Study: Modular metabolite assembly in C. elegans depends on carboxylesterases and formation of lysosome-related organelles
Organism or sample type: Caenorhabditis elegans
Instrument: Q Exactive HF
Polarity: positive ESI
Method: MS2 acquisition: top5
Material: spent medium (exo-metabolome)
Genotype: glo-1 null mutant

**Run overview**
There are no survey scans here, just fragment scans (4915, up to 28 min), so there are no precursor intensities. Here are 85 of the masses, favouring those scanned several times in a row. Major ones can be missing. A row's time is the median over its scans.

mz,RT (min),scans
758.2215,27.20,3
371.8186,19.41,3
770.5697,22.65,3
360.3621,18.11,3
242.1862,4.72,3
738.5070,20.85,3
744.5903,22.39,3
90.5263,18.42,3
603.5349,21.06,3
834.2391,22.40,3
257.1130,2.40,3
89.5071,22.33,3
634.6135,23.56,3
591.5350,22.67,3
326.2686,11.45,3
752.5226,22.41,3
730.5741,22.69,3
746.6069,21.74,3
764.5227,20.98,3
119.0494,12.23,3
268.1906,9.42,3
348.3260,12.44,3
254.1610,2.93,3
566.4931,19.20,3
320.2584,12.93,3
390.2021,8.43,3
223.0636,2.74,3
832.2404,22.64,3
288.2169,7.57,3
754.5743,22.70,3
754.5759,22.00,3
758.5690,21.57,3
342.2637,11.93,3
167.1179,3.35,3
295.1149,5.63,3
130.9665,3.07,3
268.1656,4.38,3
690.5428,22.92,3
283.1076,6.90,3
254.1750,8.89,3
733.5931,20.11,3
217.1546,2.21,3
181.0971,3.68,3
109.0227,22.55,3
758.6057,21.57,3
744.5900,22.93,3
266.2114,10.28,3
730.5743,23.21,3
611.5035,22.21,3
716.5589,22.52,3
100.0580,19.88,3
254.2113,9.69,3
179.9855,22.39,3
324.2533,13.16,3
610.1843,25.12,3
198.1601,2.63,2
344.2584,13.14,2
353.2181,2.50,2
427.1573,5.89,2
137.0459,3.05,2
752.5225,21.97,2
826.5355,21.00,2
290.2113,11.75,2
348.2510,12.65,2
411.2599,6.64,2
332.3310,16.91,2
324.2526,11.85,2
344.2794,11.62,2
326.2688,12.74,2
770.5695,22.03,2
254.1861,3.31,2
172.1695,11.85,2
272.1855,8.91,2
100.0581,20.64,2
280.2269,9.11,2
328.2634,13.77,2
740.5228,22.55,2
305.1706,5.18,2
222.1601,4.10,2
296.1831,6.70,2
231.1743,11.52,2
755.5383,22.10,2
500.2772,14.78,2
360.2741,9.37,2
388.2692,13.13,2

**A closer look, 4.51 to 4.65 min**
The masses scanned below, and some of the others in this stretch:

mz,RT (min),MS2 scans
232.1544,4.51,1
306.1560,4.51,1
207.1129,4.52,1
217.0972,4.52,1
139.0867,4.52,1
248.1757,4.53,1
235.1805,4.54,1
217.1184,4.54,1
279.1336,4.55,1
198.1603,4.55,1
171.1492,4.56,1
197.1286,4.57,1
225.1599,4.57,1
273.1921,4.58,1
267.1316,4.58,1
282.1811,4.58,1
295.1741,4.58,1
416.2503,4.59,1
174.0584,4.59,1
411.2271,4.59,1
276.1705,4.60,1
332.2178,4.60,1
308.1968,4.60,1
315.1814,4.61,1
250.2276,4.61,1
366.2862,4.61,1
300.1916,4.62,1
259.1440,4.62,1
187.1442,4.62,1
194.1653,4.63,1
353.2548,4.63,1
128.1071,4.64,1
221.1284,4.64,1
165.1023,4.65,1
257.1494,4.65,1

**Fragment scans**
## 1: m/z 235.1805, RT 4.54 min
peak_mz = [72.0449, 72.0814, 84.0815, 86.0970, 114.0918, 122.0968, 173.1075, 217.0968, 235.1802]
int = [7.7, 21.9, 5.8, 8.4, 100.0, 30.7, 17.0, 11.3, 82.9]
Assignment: [M+H]+ of C14H22N2O; a weak lead is CC(=O)NCCCCNCCc1ccccc1 or something close to it.
Structure candidates for C14H22N2O [M+H]+, most likely first:
0.31 CC(=O)NCCCCNCCc1ccccc1
0.14 6-amino-N-(4-ethylphenyl)hexanamide, CCc1ccc(NC(=O)CCCCCN)cc1
0.10 6-amino-N-(2-ethylphenyl)hexanamide, CCc1ccccc1NC(=O)CCCCCN
0.45 other
Peak formulas, by exact mass:
m/z 235.1802 precursor
m/z 173.1075 C11H13N2+
m/z 122.0968 C8H12N+
m/z 114.0918 C6H12NO+
m/z 86.0970 C5H12N+
m/z 84.0815 C5H10N+
m/z 72.0814 C4H10N+
m/z 72.0449 C3H6NO+

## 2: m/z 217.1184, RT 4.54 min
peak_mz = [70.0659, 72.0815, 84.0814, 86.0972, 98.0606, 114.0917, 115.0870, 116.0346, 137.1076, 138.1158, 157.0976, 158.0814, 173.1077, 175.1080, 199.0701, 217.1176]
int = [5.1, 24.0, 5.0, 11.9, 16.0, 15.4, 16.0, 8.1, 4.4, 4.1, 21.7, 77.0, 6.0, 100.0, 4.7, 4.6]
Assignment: C9H17N2O4+; most likely C9H16N2O4 as [M+H]+. No structure assigned. Likely class: Carboxylic acids and derivatives.
Peak formulas, by exact mass:
m/z 217.1176 precursor
m/z 175.1080 C7H15N2O3+ (C2H2O lost)
m/z 158.0814 C7H12NO3+ (C2H5NO lost)
m/z 157.0976 C7H13N2O2+ (C2H4O2 lost)
m/z 137.1076 C8H13N2+ (CH4O4 lost)
m/z 116.0346 C4H6NO3+
m/z 115.0870 C5H11N2O+
m/z 114.0917 C6H12NO+
m/z 98.0606 C5H8NO+
m/z 86.0972 C5H12N+
m/z 84.0814 C5H10N+
m/z 72.0815 C4H10N+
m/z 70.0659 C4H8N+

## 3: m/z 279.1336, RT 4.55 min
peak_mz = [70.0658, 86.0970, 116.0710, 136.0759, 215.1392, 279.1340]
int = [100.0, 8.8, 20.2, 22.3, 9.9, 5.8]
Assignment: C14H19N2O4+; most likely C14H18N2O4 as [M+H]+. No structure assigned. Likely class: Carboxylic acids and derivatives.
Peak formulas, by exact mass:
m/z 279.1340 precursor
m/z 136.0759 C8H10NO+
m/z 116.0710 C5H10NO2+
m/z 86.0970 C5H12N+
m/z 70.0658 C4H8N+

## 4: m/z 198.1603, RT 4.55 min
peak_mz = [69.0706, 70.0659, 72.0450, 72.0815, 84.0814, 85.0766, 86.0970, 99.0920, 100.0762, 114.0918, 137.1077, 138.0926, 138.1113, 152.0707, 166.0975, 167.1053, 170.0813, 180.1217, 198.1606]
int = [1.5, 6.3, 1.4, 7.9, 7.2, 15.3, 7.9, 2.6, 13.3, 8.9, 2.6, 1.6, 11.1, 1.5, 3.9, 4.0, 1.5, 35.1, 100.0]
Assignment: C10H20N3O+; most likely C10H19N3O as [M+H]+. No structure assigned. This scan alone may not settle the call.
Peak formulas, by exact mass:
m/z 198.1606 precursor
m/z 138.0926 C8H12NO+ (C2H8N2 lost)
m/z 137.1077 C8H13N2+ (C2H7NO lost)
m/z 114.0918 C6H12NO+ (C4H8N2 lost)
m/z 100.0762 C5H10NO+ (C5H10N2 lost)
m/z 99.0920 C5H11N2+ (C5H9NO lost)
m/z 86.0970 C5H12N+
m/z 85.0766 C4H9N2+
m/z 84.0814 C5H10N+
m/z 72.0815 C4H10N+
m/z 72.0450 C3H6NO+
m/z 70.0659 C4H8N+
m/z 69.0706 C5H9+

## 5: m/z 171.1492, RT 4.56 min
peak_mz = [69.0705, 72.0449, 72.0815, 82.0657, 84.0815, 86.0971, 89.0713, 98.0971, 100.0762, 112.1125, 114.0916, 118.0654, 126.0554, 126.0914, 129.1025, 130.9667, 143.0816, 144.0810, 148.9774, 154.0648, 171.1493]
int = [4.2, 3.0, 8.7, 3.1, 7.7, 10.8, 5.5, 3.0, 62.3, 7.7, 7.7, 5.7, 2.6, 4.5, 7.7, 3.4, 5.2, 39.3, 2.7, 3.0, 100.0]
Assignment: C9H19N2O+; most likely C9H18N2O as [M+H]+. No structure assigned.
Peak formulas, by exact mass:
m/z 171.1493 precursor
m/z 129.1025 C6H13N2O+ (C3H6 lost)
m/z 126.0914 C7H12NO+ (C2H7N lost)
m/z 114.0916 C6H12NO+ (C3H7N lost)
m/z 112.1125 C7H14N+ (C2H5NO lost)
m/z 100.0762 C5H10NO+ (C4H9N lost)
m/z 98.0971 C6H12N+ (C3H7NO lost)
m/z 89.0713 C3H9N2O+ (C6H10 lost)
m/z 86.0971 C5H12N+ (C4H7NO lost)
m/z 84.0815 C5H10N+ (C4H9NO lost)
m/z 82.0657 C5H8N+ (C4H11NO lost)
m/z 72.0815 C4H10N+ (C5H9NO lost)
m/z 72.0449 C3H6NO+ (C6H13N lost)
m/z 69.0705 C5H9+

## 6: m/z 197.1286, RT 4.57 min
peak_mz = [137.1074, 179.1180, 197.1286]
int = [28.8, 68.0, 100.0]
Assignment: C10H17N2O2+; most likely C10H16N2O2 as [M+H]+. No structure assigned.
Peak formulas, by exact mass:
m/z 197.1286 precursor
m/z 179.1180 C10H15N2O+ (H2O lost)
m/z 137.1074 C8H13N2+ (C2H4O2 lost)

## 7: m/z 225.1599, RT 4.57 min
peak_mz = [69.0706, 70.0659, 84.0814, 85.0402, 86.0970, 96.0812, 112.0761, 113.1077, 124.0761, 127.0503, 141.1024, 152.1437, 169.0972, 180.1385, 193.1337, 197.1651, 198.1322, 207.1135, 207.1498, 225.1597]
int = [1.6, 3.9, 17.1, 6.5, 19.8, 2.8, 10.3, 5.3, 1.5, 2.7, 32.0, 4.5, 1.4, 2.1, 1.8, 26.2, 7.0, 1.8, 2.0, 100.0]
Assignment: Composition C12H21N2O2+; not identified further.
Peak formulas, by exact mass:
m/z 225.1597 precursor
m/z 207.1498 C12H19N2O+ (H2O lost)
m/z 197.1651 C11H21N2O+ (CO lost)
m/z 193.1337 C11H17N2O+ (CH4O lost)
m/z 180.1385 C11H18NO+ (CH3NO lost)
m/z 169.0972 C8H13N2O2+ (C4H8 lost)
m/z 152.1437 C10H18N+ (C2H3NO2 lost)
m/z 141.1024 C7H13N2O+ (C5H8O lost)
m/z 127.0503 C5H7N2O2+ (C7H14 lost)
m/z 124.0761 C7H10NO+
m/z 113.1077 C6H13N2+
m/z 112.0761 C6H10NO+
m/z 96.0812 C6H10N+
m/z 86.0970 C5H12N+
m/z 85.0402 C3H5N2O+
m/z 84.0814 C5H10N+
m/z 70.0659 C4H8N+
m/z 69.0706 C5H9+

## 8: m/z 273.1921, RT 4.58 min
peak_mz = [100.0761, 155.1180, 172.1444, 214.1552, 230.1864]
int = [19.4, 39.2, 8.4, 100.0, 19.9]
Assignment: Ion formula probably C12H25N4O3+.
Peak formulas, by exact mass:
m/z 230.1864 C11H24N3O2+ (HNCO lost)
m/z 214.1552 C10H20N3O2+ (C2H5NO lost)
m/z 172.1444 C8H18N3O+
m/z 155.1180 C8H15N2O+
m/z 100.0761 C5H10NO+

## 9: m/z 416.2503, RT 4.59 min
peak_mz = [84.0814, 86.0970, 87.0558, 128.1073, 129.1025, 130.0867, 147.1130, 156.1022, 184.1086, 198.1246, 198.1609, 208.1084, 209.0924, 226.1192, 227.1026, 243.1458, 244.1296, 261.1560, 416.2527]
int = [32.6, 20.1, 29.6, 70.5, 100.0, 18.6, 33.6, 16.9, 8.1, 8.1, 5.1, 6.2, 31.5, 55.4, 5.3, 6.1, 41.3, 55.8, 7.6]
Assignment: C18H34N5O6+; most likely C18H33N5O6 as [M+H]+. No structure assigned. Likely class: Polypeptides.
Peak formulas, by exact mass:
m/z 416.2527 precursor
m/z 261.1560 C10H21N4O4+
m/z 244.1296 C10H18N3O4+
m/z 243.1458 C10H19N4O3+
m/z 226.1192 C10H16N3O3+
m/z 209.0924 C10H13N2O3+
m/z 208.1084 C10H14N3O2+
m/z 198.1609 C10H20N3O+
m/z 198.1246 C9H16N3O2+
m/z 184.1086 C8H14N3O2+
m/z 156.1022 C8H14NO2+
m/z 147.1130 C6H15N2O2+
m/z 130.0867 C6H12NO2+
m/z 129.1025 C6H13N2O+
m/z 128.1073 C7H14NO+
m/z 87.0558 C3H7N2O+
m/z 86.0970 C5H12N+
m/z 84.0814 C5H10N+

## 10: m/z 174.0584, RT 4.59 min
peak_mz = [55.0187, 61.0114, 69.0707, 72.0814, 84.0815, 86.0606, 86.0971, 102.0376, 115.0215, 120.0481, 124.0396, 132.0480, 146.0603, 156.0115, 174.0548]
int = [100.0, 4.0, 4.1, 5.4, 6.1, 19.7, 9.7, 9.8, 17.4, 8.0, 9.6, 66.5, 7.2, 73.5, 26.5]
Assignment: Ion formula probably C7H12NO2S+.
Structure candidates for C7H11NO2S [M+H]+, most likely first:
0.23 S-(2-acetamidoethyl) prop-2-enethioate, C=CC(=O)SCCNC(C)=O
0.77 other
Peak formulas, by exact mass:
m/z 132.0480 C5H10NOS+ (C2H2O lost)
m/z 124.0396 C6H6NO2+
m/z 120.0481 C4H10NOS+ (C3H2O lost)
m/z 115.0215 C5H7OS+ (C2H5NO lost)
m/z 102.0376 C4H8NS+ (C3H4O2 lost)
m/z 86.0971 C5H12N+ (C2O2S lost)
m/z 86.0606 C4H8NO+ (C3H4OS lost)
m/z 84.0815 C5H10N+ (C2H2O2S lost)
m/z 72.0814 C4H10N+
m/z 69.0707 C5H9+
m/z 61.0114 C2H5S+
m/z 55.0187 C3H3O+

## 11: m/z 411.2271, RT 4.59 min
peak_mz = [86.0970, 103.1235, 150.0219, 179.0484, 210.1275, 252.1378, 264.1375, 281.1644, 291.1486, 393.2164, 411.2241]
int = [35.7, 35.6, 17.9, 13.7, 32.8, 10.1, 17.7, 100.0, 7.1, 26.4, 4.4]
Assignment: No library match. No formula scored well. By mass alone: 103.1235 C5H15N2+, 86.0970 C5H12N+.

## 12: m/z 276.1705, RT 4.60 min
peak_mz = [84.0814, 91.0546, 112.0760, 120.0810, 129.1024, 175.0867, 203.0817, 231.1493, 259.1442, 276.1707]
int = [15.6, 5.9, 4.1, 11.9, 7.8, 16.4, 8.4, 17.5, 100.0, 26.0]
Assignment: Composition C15H22N3O2+; not identified further.

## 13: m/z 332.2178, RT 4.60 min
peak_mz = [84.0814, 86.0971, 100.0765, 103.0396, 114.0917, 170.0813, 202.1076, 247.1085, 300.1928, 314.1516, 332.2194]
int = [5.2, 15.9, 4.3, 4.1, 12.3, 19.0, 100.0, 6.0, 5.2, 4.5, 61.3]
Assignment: Ion formula probably C15H30N3O5+. This spectrum alone may not be enough to confirm it.
Peak formulas, by exact mass:
m/z 332.2194 precursor
m/z 300.1928 C14H26N3O4+ (CH4O lost)
m/z 202.1076 C9H16NO4+
m/z 170.0813 C8H12NO3+
m/z 114.0917 C6H12NO+
m/z 103.0396 C4H7O3+
m/z 100.0765 C5H10NO+
m/z 86.0971 C5H12N+
m/z 84.0814 C5H10N+

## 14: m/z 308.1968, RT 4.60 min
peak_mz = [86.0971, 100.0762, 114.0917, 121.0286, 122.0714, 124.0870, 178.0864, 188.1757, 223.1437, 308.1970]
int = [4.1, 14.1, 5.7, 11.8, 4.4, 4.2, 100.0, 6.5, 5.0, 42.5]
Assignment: C16H26N3O3+; most likely C16H25N3O3 as [M+H]+. No structure assigned. Likely class: Benzene and substituted derivatives.
Structure candidates for C16H25N3O3 [M+H]+, most likely first:
0.08 CC(=O)NCCCCNCCCNC(=O)c1ccc(O)cc1 (in silico)
0.08 CC(=O)NCCCCNCCCNC(=O)c1ccccc1O (in silico)
0.84 other
Peak formulas, by exact mass:
m/z 308.1970 precursor
m/z 188.1757 C9H22N3O+
m/z 178.0864 C10H12NO2+
m/z 124.0870 C6H10N3+
m/z 122.0714 C6H8N3+
m/z 121.0286 C7H5O2+
m/z 114.0917 C6H12NO+
m/z 100.0762 C5H10NO+
m/z 86.0971 C5H12N+

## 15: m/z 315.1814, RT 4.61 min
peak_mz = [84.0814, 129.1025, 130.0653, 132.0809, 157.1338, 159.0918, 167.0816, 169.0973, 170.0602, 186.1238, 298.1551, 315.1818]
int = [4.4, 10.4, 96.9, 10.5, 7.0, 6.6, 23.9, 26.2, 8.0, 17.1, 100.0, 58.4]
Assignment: C17H23N4O2+; most likely C17H22N4O2 as [M+H]+. No structure assigned.
Peak formulas, by exact mass:
m/z 315.1818 precursor
m/z 186.1238 C8H16N3O2+
m/z 170.0602 C11H8NO+
m/z 169.0973 C8H13N2O2+
m/z 167.0816 C8H11N2O2+
m/z 159.0918 C10H11N2+
m/z 157.1338 C8H17N2O+
m/z 132.0809 C9H10N+
m/z 130.0653 C9H8N+
m/z 129.1025 C6H13N2O+
m/z 84.0814 C5H10N+

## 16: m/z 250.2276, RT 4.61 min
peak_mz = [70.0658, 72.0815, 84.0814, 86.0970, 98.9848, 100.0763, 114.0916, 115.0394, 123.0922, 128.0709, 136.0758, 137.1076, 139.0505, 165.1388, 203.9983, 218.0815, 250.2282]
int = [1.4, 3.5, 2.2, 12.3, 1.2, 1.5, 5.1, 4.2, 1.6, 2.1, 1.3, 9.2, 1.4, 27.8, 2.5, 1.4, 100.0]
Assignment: Ion formula probably C15H28N3+.
Peak formulas, by exact mass:
m/z 250.2282 precursor
m/z 165.1388 C10H17N2+ (C5H11N lost)
m/z 137.1076 C8H13N2+
m/z 123.0922 C7H11N2+
m/z 86.0970 C5H12N+
m/z 84.0814 C5H10N+
m/z 72.0815 C4H10N+
m/z 70.0658 C4H8N+

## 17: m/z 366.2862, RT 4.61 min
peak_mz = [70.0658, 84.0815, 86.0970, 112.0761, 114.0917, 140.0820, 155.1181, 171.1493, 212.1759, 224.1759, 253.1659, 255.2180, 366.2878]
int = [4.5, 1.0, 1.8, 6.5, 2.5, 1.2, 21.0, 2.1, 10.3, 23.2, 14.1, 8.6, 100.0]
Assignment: Ion formula probably C19H36N5O2+.
Structure candidates for C19H35N5O2 [M+H]+, most likely first:
0.07 CN=C(NCCC1CCCO1)N1CCN(C(C)C(=O)N2CCCC2)CC1
0.05 CCNC(=NCC1CCCO1)N1CCN(C(C)C(=O)N2CCCC2)CC1
0.88 other
Peak formulas, by exact mass:
m/z 366.2878 precursor
m/z 255.2180 C13H27N4O+
m/z 224.1759 C12H22N3O+
m/z 212.1759 C11H22N3O+
m/z 171.1493 C9H19N2O+
m/z 155.1181 C8H15N2O+
m/z 140.0820 C6H10N3O+
m/z 114.0917 C6H12NO+
m/z 112.0761 C6H10NO+
m/z 86.0970 C5H12N+
m/z 84.0815 C5H10N+
m/z 70.0658 C4H8N+

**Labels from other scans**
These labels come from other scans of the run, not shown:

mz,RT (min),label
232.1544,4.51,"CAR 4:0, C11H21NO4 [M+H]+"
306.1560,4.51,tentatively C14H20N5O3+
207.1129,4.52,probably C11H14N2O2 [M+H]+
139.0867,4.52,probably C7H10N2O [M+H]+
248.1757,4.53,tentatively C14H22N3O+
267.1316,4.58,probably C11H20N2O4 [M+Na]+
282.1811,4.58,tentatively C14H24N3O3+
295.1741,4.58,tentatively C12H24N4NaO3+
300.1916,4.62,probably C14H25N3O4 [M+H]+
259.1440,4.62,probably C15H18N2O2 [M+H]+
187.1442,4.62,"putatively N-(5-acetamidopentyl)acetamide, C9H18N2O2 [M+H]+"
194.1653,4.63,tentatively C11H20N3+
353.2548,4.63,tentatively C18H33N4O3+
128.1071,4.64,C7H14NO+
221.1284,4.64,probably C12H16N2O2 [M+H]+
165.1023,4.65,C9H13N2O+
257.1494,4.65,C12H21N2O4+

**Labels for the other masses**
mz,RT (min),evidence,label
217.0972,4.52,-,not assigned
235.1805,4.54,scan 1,"tentatively CC(=O)NCCCCNCCc1ccccc1 or an isomer, C14H22N2O [M+H]+"
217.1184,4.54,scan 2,probably C9H16N2O4 [M+H]+
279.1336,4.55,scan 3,probably C14H18N2O4 [M+H]+
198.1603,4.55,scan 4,probably C10H19N3O [M+H]+
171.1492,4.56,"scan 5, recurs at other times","probably C9H18N2O [M+H]+ (perhaps background, or a peak's tail)"
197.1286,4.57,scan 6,probably C10H16N2O2 [M+H]+
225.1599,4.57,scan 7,C12H21N2O2+
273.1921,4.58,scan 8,tentatively C12H25N4O3+
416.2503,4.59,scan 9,probably C18H33N5O6 [M+H]+
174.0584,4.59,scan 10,tentatively C7H12NO2S+
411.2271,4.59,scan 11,not assigned
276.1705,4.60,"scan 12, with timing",probably [M+NH4]+ of the molecule that gives 259.1440 (C15H18N2O2)
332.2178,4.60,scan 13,tentatively C15H30N3O5+
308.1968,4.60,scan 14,probably C16H25N3O3 [M+H]+
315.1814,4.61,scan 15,probably C17H22N4O2 [M+H]+
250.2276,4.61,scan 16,tentatively C15H28N3+
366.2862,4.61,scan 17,tentatively C19H36N5O2+

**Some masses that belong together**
- At 4.62 min, 2 masses probably come from one molecule, C15H18N2O2: 259.1440 [M+H]+ and 276.1705 [M+NH4]+.